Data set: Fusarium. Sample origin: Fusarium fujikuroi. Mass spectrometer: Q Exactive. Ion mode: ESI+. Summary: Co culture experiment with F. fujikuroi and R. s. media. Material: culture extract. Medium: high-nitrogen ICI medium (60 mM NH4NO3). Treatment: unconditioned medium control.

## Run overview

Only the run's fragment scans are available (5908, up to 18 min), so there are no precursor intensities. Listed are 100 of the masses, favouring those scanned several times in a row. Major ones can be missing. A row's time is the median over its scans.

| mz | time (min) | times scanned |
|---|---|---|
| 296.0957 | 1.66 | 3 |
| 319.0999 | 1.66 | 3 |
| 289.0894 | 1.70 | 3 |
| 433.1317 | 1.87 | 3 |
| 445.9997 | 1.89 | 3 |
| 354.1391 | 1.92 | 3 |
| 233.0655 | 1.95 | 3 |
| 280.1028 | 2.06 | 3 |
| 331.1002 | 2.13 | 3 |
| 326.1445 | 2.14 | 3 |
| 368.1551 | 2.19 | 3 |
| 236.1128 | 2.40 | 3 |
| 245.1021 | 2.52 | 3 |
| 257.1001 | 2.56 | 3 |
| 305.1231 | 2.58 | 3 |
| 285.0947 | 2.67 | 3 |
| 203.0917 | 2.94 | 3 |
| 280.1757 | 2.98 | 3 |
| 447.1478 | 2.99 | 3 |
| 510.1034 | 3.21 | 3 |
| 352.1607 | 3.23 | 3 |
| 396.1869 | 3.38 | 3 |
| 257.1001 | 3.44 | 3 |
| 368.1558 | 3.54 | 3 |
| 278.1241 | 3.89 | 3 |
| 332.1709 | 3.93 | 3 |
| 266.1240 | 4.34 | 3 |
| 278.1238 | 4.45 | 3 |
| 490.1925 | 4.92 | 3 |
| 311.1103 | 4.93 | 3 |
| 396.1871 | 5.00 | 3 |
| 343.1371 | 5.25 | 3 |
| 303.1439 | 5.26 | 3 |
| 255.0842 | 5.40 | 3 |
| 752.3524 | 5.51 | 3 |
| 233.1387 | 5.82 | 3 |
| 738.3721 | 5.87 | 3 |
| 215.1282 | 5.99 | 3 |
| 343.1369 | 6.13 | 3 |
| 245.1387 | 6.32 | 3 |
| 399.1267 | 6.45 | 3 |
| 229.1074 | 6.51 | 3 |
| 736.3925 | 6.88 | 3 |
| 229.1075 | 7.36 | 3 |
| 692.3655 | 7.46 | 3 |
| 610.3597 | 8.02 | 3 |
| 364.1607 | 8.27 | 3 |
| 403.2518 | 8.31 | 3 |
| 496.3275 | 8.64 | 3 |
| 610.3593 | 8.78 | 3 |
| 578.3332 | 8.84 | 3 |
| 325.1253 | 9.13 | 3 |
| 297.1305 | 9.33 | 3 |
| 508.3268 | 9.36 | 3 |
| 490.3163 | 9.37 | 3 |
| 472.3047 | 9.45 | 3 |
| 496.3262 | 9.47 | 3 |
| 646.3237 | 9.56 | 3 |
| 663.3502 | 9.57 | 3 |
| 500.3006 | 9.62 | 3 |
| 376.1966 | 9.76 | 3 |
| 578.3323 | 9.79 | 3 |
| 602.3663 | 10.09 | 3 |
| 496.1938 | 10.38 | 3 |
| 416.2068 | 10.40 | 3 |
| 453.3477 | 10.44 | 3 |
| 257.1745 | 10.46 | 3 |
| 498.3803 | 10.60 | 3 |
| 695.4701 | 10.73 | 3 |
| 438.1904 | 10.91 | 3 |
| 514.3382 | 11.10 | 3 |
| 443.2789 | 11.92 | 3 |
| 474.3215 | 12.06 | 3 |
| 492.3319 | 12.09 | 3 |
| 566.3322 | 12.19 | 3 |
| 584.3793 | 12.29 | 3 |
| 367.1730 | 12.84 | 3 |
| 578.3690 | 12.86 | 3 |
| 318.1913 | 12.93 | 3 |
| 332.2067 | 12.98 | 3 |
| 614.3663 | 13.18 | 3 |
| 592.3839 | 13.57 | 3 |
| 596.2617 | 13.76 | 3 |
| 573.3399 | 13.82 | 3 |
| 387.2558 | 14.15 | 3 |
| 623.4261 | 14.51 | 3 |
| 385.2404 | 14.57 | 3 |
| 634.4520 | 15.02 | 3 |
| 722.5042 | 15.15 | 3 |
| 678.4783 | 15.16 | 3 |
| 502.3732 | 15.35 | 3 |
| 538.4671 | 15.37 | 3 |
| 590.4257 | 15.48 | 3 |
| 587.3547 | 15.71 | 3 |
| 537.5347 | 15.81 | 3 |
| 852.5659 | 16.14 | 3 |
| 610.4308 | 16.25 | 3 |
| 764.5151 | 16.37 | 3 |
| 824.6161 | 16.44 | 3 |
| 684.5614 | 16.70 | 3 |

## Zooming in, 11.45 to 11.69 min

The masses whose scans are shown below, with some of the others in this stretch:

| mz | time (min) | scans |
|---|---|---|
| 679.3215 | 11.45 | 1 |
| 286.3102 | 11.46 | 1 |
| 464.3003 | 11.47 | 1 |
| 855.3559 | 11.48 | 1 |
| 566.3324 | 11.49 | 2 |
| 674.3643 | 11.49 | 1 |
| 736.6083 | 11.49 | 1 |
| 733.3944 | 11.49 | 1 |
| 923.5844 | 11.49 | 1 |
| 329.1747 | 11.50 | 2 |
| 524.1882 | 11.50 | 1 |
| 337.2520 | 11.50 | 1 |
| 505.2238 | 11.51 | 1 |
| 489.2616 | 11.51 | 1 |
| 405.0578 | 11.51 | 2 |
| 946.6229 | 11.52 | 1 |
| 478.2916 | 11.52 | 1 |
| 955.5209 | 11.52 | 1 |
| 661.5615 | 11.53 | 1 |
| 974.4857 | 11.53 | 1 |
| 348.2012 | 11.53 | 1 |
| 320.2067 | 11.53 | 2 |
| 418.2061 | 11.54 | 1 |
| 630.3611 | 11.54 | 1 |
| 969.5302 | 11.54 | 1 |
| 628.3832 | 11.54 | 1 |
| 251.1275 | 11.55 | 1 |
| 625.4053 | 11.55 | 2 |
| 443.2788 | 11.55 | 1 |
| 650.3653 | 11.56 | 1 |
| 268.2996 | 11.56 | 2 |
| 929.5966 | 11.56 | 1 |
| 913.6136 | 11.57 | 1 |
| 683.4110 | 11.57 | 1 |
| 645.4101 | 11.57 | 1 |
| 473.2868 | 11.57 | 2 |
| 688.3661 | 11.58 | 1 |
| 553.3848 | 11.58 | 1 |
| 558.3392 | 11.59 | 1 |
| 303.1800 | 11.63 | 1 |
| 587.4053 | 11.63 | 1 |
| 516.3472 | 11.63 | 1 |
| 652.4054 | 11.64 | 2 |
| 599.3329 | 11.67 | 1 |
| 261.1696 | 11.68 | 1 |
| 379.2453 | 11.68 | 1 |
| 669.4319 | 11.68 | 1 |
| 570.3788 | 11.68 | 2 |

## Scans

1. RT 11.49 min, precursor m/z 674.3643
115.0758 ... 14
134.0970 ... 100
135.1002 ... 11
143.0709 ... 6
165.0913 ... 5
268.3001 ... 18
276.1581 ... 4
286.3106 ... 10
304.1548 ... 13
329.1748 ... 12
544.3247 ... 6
Small ions: 134.0970 C9H12N+.

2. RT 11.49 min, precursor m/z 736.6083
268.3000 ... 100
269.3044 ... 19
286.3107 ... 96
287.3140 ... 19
Candidate ion formulas, none certain: C44H82NO7+, score 0.71. If right, neutral C44H81NO7, [M+H]+. If C44H82NO7+: peaks explained: 286.3107 C18H40NO+, 268.3000 C18H38N+.

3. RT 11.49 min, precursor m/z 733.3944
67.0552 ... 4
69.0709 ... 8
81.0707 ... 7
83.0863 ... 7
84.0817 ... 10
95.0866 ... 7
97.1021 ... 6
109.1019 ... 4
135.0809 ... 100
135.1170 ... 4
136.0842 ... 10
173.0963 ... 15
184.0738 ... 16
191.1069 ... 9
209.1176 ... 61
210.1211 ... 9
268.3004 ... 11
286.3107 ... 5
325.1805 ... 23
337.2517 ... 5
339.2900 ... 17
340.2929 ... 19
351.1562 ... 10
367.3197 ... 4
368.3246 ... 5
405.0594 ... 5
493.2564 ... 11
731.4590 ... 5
Small ions: 97.1021 C7H13+, 95.0866 C7H11+, 84.0817 C5H10N+, 83.0863 C6H11+, 81.0707 C6H9+, 69.0709 C5H9+.

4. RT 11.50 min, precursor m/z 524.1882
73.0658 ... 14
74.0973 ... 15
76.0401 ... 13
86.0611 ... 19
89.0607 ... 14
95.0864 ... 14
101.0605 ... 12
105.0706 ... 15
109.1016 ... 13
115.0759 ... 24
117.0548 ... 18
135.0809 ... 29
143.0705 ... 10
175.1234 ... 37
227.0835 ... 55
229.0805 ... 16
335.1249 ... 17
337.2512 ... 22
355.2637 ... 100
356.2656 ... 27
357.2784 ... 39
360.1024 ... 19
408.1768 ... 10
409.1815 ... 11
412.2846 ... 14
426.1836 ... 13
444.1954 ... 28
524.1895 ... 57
Ion formula probably C26H31NNaO9+. This ion alone may not settle the call. (p = 0.85).
Annotated peaks: m/z 524.1895 C26H31NNaO9+ (precursor); m/z 335.1249 C19H20NaO4+; m/z 135.0809 C9H11O+; m/z 117.0548 C5H9O3+; m/z 115.0759 C6H11O2+; m/z 109.1016 C8H13+; m/z 105.0706 C8H9+; m/z 101.0605 C5H9O2+; m/z 95.0864 C7H11+; m/z 89.0607 C4H9O2+; m/z 86.0611 C4H8NO+; m/z 76.0401 C2H6NO2+; m/z 74.0973 C4H12N+; m/z 73.0658 C4H9O+

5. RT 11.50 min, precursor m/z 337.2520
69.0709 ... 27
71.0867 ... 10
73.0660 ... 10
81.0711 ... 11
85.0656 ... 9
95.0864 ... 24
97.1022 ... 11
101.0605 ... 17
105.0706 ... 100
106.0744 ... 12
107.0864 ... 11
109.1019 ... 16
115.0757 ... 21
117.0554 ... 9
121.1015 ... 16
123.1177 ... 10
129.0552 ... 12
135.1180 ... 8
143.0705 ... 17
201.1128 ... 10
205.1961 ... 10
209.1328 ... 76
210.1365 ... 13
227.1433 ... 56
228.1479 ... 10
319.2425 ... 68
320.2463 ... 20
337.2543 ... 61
Ion formula probably C24H33O+. (p = 0.81).
Annotated peaks: m/z 337.2543 C24H33O+ (precursor); m/z 319.2425 C24H31+ (loss of H2O); m/z 227.1433 C16H19O+; m/z 209.1328 C16H17+; m/z 205.1961 C15H25+; m/z 135.1180 C10H15+; m/z 123.1177 C9H15+; m/z 121.1015 C9H13+; m/z 109.1019 C8H13+; m/z 107.0864 C8H11+; m/z 105.0706 C8H9+; m/z 97.1022 C7H13+; m/z 95.0864 C7H11+; m/z 85.0656 C5H9O+; m/z 81.0711 C6H9+; m/z 73.0660 C4H9O+; m/z 71.0867 C5H11+; m/z 69.0709 C5H9+

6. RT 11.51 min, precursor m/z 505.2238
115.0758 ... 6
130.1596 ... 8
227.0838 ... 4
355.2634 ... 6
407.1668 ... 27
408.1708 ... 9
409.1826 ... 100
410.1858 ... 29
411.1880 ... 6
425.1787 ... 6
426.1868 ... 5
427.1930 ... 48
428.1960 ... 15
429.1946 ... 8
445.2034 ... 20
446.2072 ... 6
Mass differences fit C2H4O2 to 445.2034. Small ions: 130.1596 C8H20N+.

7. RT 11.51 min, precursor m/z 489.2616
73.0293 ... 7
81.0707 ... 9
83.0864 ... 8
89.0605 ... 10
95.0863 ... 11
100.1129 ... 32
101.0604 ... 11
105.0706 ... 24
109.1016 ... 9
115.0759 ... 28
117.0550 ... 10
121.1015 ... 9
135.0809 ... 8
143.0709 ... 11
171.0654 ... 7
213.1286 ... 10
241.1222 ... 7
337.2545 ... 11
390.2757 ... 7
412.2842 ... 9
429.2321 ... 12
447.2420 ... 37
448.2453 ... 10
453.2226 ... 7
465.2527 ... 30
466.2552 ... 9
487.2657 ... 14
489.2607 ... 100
Small ions: 121.1015 C9H13+, 117.0550 C5H9O3+, 115.0759 C6H11O2+, 109.1016 C8H13+, 105.0706 C8H9+, 101.0604 C5H9O2+, 100.1129 C6H14N+, 95.0863 C7H11+, 89.0605 C4H9O2+, 83.0864 C6H11+, 81.0707 C6H9+, 73.0293 C3H5O2+.

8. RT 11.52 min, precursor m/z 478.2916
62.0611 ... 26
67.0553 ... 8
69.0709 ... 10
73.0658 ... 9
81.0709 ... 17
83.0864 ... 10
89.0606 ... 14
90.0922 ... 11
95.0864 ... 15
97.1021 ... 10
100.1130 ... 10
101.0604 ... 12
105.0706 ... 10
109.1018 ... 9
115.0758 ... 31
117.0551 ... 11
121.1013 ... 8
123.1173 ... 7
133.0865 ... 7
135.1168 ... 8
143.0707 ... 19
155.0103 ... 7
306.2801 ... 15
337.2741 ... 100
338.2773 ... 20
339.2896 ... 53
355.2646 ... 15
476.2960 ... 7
Level 3: LPE 18:2 | C23H44NO7P | [M+H]+.
Annotated peaks: m/z 339.2896 C21H39O3+; m/z 337.2741 C21H37O3+; m/z 306.2801 C20H36NO+; m/z 155.0103 C3H8O5P+; m/z 135.1168 C10H15+; m/z 133.0865 C6H13O3+; m/z 123.1173 C9H15+; m/z 121.1013 C9H13+; m/z 117.0551 C5H9O3+; m/z 115.0758 C6H11O2+; m/z 109.1018 C8H13+; m/z 105.0706 C8H9+; m/z 101.0604 C5H9O2+; m/z 100.1130 C6H14N+; m/z 97.1021 C7H13+; m/z 95.0864 C7H11+; m/z 90.0922 C4H12NO+; m/z 89.0606 C4H9O2+; m/z 83.0864 C6H11+; m/z 81.0709 C6H9+; m/z 73.0658 C4H9O+; m/z 69.0709 C5H9+; m/z 67.0553 C5H7+; m/z 62.0611 C2H8NO+

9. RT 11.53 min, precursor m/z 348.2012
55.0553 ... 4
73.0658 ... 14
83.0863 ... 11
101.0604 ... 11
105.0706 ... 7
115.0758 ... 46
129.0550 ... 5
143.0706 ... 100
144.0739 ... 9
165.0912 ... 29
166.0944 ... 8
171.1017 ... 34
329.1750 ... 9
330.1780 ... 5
C16H30NO7+; most likely C16H26O7 as [M+NH4]+. No structure assigned. (p = 0.88).
Annotated peaks: m/z 171.1017 C9H15O3+; m/z 165.0912 C10H13O2+; m/z 129.0550 C6H9O3+; m/z 115.0758 C6H11O2+; m/z 105.0706 C8H9+; m/z 101.0604 C5H9O2+; m/z 83.0863 C6H11+; m/z 73.0658 C4H9O+; m/z 55.0553 C4H7+

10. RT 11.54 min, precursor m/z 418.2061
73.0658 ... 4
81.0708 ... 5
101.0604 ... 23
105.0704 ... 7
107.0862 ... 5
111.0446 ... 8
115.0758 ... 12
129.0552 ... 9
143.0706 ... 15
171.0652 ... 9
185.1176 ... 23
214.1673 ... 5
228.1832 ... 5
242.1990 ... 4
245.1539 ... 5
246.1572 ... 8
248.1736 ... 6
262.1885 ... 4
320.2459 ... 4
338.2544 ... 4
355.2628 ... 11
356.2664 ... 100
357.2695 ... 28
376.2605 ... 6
Small ions: 129.0552 C6H9O3+, 111.0446 C6H7O2+, 107.0862 C8H11+, 105.0704 C8H9+, 101.0604 C5H9O2+, 81.0708 C6H9+.

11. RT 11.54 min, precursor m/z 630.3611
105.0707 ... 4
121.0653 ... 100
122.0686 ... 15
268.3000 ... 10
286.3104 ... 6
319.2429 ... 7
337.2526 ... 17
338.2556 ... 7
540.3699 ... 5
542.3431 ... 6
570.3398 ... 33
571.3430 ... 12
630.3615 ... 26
Ion formula probably C33H53NNaO9+. This ion alone may not settle the call. (p = 0.52).
Annotated peaks: m/z 630.3615 C33H53NNaO9+ (precursor); m/z 570.3398 C31H49NNaO7+ (loss of C2H4O2); m/z 319.2429 C24H31+; m/z 286.3104 C18H40NO+; m/z 268.3000 C18H38N+; m/z 121.0653 C8H9O+; m/z 105.0707 C8H9+

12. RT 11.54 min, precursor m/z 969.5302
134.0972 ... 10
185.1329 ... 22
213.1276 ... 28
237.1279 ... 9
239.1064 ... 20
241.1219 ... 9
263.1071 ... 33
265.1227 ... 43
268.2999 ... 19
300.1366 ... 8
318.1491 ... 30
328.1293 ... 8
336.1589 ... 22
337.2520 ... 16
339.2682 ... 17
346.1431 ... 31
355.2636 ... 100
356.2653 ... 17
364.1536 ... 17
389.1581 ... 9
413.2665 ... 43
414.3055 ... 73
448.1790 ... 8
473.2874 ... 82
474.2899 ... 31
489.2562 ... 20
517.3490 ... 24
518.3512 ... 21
Small ions: 134.0972 C9H12N+.

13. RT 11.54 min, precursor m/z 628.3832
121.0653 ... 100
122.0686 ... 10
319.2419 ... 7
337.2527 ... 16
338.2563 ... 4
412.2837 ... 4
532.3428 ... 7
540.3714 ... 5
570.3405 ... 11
Ion formula probably C36H54NO8+. (p = 0.51).
Annotated peaks: m/z 540.3714 C33H50NO5+ (loss of C3H4O3); m/z 532.3428 C34H46NO4+; m/z 337.2527 C24H33O+; m/z 319.2419 C24H31+; m/z 121.0653 C8H9O+

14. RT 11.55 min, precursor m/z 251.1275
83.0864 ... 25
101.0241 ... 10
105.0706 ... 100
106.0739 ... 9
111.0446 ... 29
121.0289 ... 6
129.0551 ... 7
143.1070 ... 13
C14H19O4+; most likely C14H18O4 as [M+H]+. No structure assigned. (p = 0.94).
Chance of each structure for C14H18O4 [M+H]+: 6-oxo-6-(2-phenylethoxy)hexanoic acid, O=C(O)CCCCC(=O)OCCc1ccccc1 (in silico), p=0.10; phenethyl 5-hydroxy-4-oxohexanoate, CC(O)C(=O)CCC(=O)OCCc1ccccc1, p=0.06; something else, p=0.84
Annotated peaks: m/z 143.1070 C8H15O2+; m/z 129.0551 C6H9O3+; m/z 121.0289 C7H5O2+; m/z 111.0446 C6H7O2+; m/z 105.0706 C8H9+; m/z 101.0241 C4H5O3+; m/z 83.0864 C6H11+

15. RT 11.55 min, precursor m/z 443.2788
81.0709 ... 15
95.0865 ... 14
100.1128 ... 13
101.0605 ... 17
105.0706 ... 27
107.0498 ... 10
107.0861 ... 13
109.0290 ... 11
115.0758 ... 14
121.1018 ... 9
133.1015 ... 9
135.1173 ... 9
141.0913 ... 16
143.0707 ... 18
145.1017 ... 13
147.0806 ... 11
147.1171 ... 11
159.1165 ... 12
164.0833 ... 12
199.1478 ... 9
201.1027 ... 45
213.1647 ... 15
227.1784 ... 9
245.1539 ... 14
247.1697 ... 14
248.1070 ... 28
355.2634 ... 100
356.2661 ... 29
Ion formula probably C27H39O5+. (p = 0.54).
Chance of each structure for C27H42O7 [M+H-2H2O]+: CC(=O)C(=O)OC1CCC2(C)C(C1)CC(O)C1C2CC(O)C2(C)C(C(C)CCC(=O)O)CCC12, p=0.22; COC(=O)CCC(C)C1CCC2C3C(OC=O)CC4CC(O)CCC4(C)C3CC(OC=O)C12C, p=0.04; something else, p=0.74
Annotated peaks: m/z 355.2634 C24H35O2+ (loss of C3H4O3); m/z 247.1697 C16H23O2+; m/z 245.1539 C16H21O2+; m/z 213.1647 C16H21+; m/z 199.1478 C15H19+; m/z 164.0833 C10H12O2+•; m/z 159.1165 C12H15+; m/z 147.1171 C11H15+; m/z 147.0806 C10H11O+; m/z 145.1017 C11H13+; m/z 141.0913 C8H13O2+; m/z 135.1173 C10H15+; m/z 133.1015 C10H13+; m/z 121.1018 C9H13+; m/z 115.0758 C6H11O2+; m/z 109.0290 C6H5O2+; m/z 107.0861 C8H11+; m/z 107.0498 C7H7O+; m/z 105.0706 C8H9+; m/z 101.0605 C5H9O2+; m/z 95.0865 C7H11+; m/z 81.0709 C6H9+

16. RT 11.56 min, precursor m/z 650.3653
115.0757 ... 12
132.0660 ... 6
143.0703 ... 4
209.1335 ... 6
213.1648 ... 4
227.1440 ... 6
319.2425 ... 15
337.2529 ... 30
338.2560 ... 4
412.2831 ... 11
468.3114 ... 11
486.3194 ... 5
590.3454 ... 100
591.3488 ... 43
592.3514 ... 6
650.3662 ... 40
Mass differences fit C2H4O2 to 590.3454. Small ions: 132.0660 C5H10NO3+.

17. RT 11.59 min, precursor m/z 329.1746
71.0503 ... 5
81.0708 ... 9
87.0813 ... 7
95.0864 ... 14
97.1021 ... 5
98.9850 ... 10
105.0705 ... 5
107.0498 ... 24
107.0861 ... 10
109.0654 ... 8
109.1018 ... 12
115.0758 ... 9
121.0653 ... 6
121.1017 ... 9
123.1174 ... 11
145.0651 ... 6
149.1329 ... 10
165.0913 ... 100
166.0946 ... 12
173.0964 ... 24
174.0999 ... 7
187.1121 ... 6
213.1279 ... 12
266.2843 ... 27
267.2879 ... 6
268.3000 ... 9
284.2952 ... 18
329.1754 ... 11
Composition C20H25O4+; not identified further. (p = 1.00).
Annotated peaks: m/z 329.1754 C20H25O4+ (precursor); m/z 213.1279 C15H17O+; m/z 187.1121 C13H15O+; m/z 173.0964 C12H13O+; m/z 165.0913 C10H13O2+; m/z 149.1329 C11H17+; m/z 145.0651 C10H9O+; m/z 123.1174 C9H15+; m/z 121.1017 C9H13+; m/z 121.0653 C8H9O+; m/z 115.0758 C6H11O2+; m/z 109.1018 C8H13+; m/z 109.0654 C7H9O+; m/z 107.0861 C8H11+; m/z 107.0498 C7H7O+; m/z 105.0705 C8H9+; m/z 97.1021 C7H13+; m/z 95.0864 C7H11+; m/z 87.0813 C5H11O+; m/z 81.0708 C6H9+; m/z 71.0503 C4H7O+

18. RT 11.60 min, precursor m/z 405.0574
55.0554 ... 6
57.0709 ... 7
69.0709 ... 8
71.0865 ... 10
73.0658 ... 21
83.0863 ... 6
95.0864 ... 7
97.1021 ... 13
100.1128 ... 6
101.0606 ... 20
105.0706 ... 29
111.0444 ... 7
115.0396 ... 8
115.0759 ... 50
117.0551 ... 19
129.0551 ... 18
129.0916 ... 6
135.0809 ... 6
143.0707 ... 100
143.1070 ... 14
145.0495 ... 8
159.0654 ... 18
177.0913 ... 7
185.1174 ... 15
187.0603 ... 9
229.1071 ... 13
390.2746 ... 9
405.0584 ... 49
Candidate ion formulas, none certain: C15H18O11P+, score 0.24. Small ions: 129.0916 C7H13O2+, 117.0551 C5H9O3+, 115.0759 C6H11O2+, 115.0396 C5H7O3+, 105.0706 C8H9+, 101.0606 C5H9O2+, 100.1128 C6H14N+, 97.1021 C7H13+, 95.0864 C7H11+, 83.0863 C6H11+, 73.0658 C4H9O+, 71.0865 C5H11+, 69.0709 C5H9+, 57.0709 C4H9+.

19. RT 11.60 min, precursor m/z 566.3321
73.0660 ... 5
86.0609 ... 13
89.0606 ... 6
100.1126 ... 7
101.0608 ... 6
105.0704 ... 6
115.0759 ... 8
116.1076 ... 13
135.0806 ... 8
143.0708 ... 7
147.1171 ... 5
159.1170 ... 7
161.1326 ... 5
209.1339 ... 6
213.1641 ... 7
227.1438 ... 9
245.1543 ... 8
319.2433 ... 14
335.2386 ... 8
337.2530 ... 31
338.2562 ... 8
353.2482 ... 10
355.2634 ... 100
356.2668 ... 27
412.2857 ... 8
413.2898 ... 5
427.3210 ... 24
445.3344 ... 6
Tentatively CC(CCC(=O)NCC(=O)O)C1CCC2C3C(O)CC4CC(OC(=O)CCC(=O)O)CCC4(C)C3CC(O)C12C or a related isomer (C30H47NO9, [M+H]+). (p = 0.51). Likely class: Steroids and steroid derivatives.
Chance of each structure for C30H47NO9 [M+H]+: CC(CCC(=O)NCC(=O)O)C1CCC2C3C(O)CC4CC(OC(=O)CCC(=O)O)CCC4(C)C3CC(O)C12C, p=0.35; something else, p=0.65
Annotated peaks: m/z 445.3344 C28H45O4+; m/z 427.3210 C28H43O3+; m/z 413.2898 C23H41O6+; m/z 412.2857 C26H38NO3+; m/z 355.2634 C24H35O2+; m/z 353.2482 C24H33O2+; m/z 337.2530 C24H33O+; m/z 245.1543 C16H21O2+; m/z 227.1438 C16H19O+; m/z 213.1641 C16H21+; m/z 209.1339 C16H17+; m/z 161.1326 C12H17+; m/z 159.1170 C12H15+; m/z 147.1171 C11H15+; m/z 135.0806 C9H11O+; m/z 116.1076 C6H14NO+; m/z 115.0759 C6H11O2+; m/z 105.0704 C8H9+; m/z 101.0608 C5H9O2+; m/z 100.1126 C6H14N+; m/z 89.0606 C4H9O2+; m/z 86.0609 C4H8NO+; m/z 73.0660 C4H9O+

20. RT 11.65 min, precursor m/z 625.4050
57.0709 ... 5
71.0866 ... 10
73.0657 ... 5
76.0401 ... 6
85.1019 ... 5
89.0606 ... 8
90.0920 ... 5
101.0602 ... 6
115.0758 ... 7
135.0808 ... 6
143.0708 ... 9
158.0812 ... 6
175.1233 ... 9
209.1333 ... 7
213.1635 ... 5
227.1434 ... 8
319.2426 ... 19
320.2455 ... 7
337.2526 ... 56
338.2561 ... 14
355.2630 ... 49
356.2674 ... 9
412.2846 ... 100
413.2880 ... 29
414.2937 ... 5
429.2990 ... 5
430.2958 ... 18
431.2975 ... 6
C33H57N2O9+; most likely C33H53NO9 as [M+NH4]+. No structure assigned. (p = 0.82).
Chance of each structure for C33H53NO9 [M+NH4]+: CC(CCC(=O)NCC(=O)O)C1CCC2C3C(O)CC4CC(OC(=O)CCCCCC(=O)O)CCC4(C)C3CC(O)C12C (in silico), p=0.21; something else, p=0.79
Annotated peaks: m/z 430.2958 C26H40NO4+; m/z 429.2990 C22H41N2O6+; m/z 412.2846 C23H40O6+•; m/z 355.2630 C24H35O2+; m/z 337.2526 C24H33O+; m/z 319.2426 C24H31+; m/z 227.1434 C16H19O+; m/z 213.1635 C16H21+; m/z 209.1333 C16H17+; m/z 175.1233 C11H15N2+; m/z 158.0812 C7H12NO3+; m/z 135.0808 C9H11O+; m/z 115.0758 C6H11O2+; m/z 101.0602 C5H9O2+; m/z 90.0920 C4H12NO+; m/z 85.1019 C6H13+; m/z 76.0401 C2H6NO2+; m/z 73.0657 C4H9O+; m/z 71.0866 C5H11+; m/z 57.0709 C4H9+

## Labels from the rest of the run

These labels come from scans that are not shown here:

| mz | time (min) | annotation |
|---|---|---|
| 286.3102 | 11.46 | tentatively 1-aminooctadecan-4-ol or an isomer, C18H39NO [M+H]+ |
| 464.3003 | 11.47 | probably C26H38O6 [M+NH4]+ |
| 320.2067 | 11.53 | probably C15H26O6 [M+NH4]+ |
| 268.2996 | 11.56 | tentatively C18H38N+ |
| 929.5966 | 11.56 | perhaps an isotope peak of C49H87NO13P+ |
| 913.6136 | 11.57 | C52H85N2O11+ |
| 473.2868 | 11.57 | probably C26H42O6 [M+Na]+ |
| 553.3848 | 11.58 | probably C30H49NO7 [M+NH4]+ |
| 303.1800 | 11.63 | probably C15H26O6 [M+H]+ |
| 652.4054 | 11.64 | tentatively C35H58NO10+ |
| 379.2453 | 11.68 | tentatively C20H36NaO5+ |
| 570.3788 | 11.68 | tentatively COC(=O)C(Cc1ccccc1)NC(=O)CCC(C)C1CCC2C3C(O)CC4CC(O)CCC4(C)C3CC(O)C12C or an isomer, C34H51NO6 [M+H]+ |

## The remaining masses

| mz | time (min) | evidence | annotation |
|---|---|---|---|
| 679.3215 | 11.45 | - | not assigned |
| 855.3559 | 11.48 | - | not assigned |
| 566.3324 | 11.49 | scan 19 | tentatively CC(CCC(=O)NCC(=O)O)C1CCC2C3C(O)CC4CC(OC(=O)CCC(=O)O)CCC4(C)C3CC(O)C12C or an isomer, C30H47NO9 [M+H]+ |
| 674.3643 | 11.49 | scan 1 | not assigned |
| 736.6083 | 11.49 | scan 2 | not assigned |
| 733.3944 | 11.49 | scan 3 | not assigned |
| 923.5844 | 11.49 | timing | probably [2M+Na]+ of the molecule that gives 473.2868 (C26H42O6) |
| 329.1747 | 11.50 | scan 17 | C20H25O4+ |
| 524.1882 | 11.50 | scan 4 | tentatively C26H31NNaO9+ |
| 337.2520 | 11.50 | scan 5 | tentatively C24H33O+ |
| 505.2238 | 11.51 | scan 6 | not assigned |
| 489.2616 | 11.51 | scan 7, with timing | probably [M+K]+ of the molecule that gives 473.2868 (C26H42O6) |
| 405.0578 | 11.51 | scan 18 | not assigned |
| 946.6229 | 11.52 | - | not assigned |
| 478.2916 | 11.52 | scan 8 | LPE 18:2, C23H44NO7P [M+H]+ |
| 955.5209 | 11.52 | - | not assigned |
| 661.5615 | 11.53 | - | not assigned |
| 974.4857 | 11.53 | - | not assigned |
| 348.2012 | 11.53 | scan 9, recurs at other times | probably C16H26O7 [M+NH4]+ (perhaps background, or a peak's tail) |
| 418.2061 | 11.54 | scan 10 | not assigned |
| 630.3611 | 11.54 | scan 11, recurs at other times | tentatively C33H53NNaO9+ (perhaps background, or a peak's tail) |
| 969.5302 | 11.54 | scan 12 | not assigned |
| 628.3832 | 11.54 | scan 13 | tentatively C36H54NO8+ |
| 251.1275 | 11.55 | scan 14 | probably C14H18O4 [M+H]+ |
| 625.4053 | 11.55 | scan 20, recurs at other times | probably C33H53NO9 [M+NH4]+ (perhaps background, or a peak's tail) |
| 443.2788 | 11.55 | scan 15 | tentatively C27H39O5+ |
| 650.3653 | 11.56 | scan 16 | not assigned |
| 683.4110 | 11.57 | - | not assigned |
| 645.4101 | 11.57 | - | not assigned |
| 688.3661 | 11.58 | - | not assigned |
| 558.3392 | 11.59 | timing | probably [M+Na]+ of the molecule that gives 553.3848 (C30H49NO7) |
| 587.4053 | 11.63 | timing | probably [M+NH4]+ of the molecule that gives 570.3788 (C34H51NO6) |
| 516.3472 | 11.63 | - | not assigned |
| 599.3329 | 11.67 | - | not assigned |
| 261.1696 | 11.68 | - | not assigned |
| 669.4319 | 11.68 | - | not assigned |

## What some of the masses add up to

- At 11.57 min, 3 masses probably come from one molecule, C26H42O6: 473.2868 [M+Na]+, 489.2616 [M+K]+ and 923.5844 [2M+Na]+.
- At 11.58 min, 2 masses probably come from one molecule, C30H49NO7: 553.3848 [M+NH4]+ and 558.3392 [M+Na]+.
- At 11.68 min, 2 masses probably come from one molecule, tentatively COC(=O)C(Cc1ccccc1)NC(=O)CCC(C)C1CCC2C3C(O)CC4CC(O)CCC4(C)C3CC(O)C12C or an isomer (C34H51NO6): 570.3788 [M+H]+ and 587.4053 [M+NH4]+.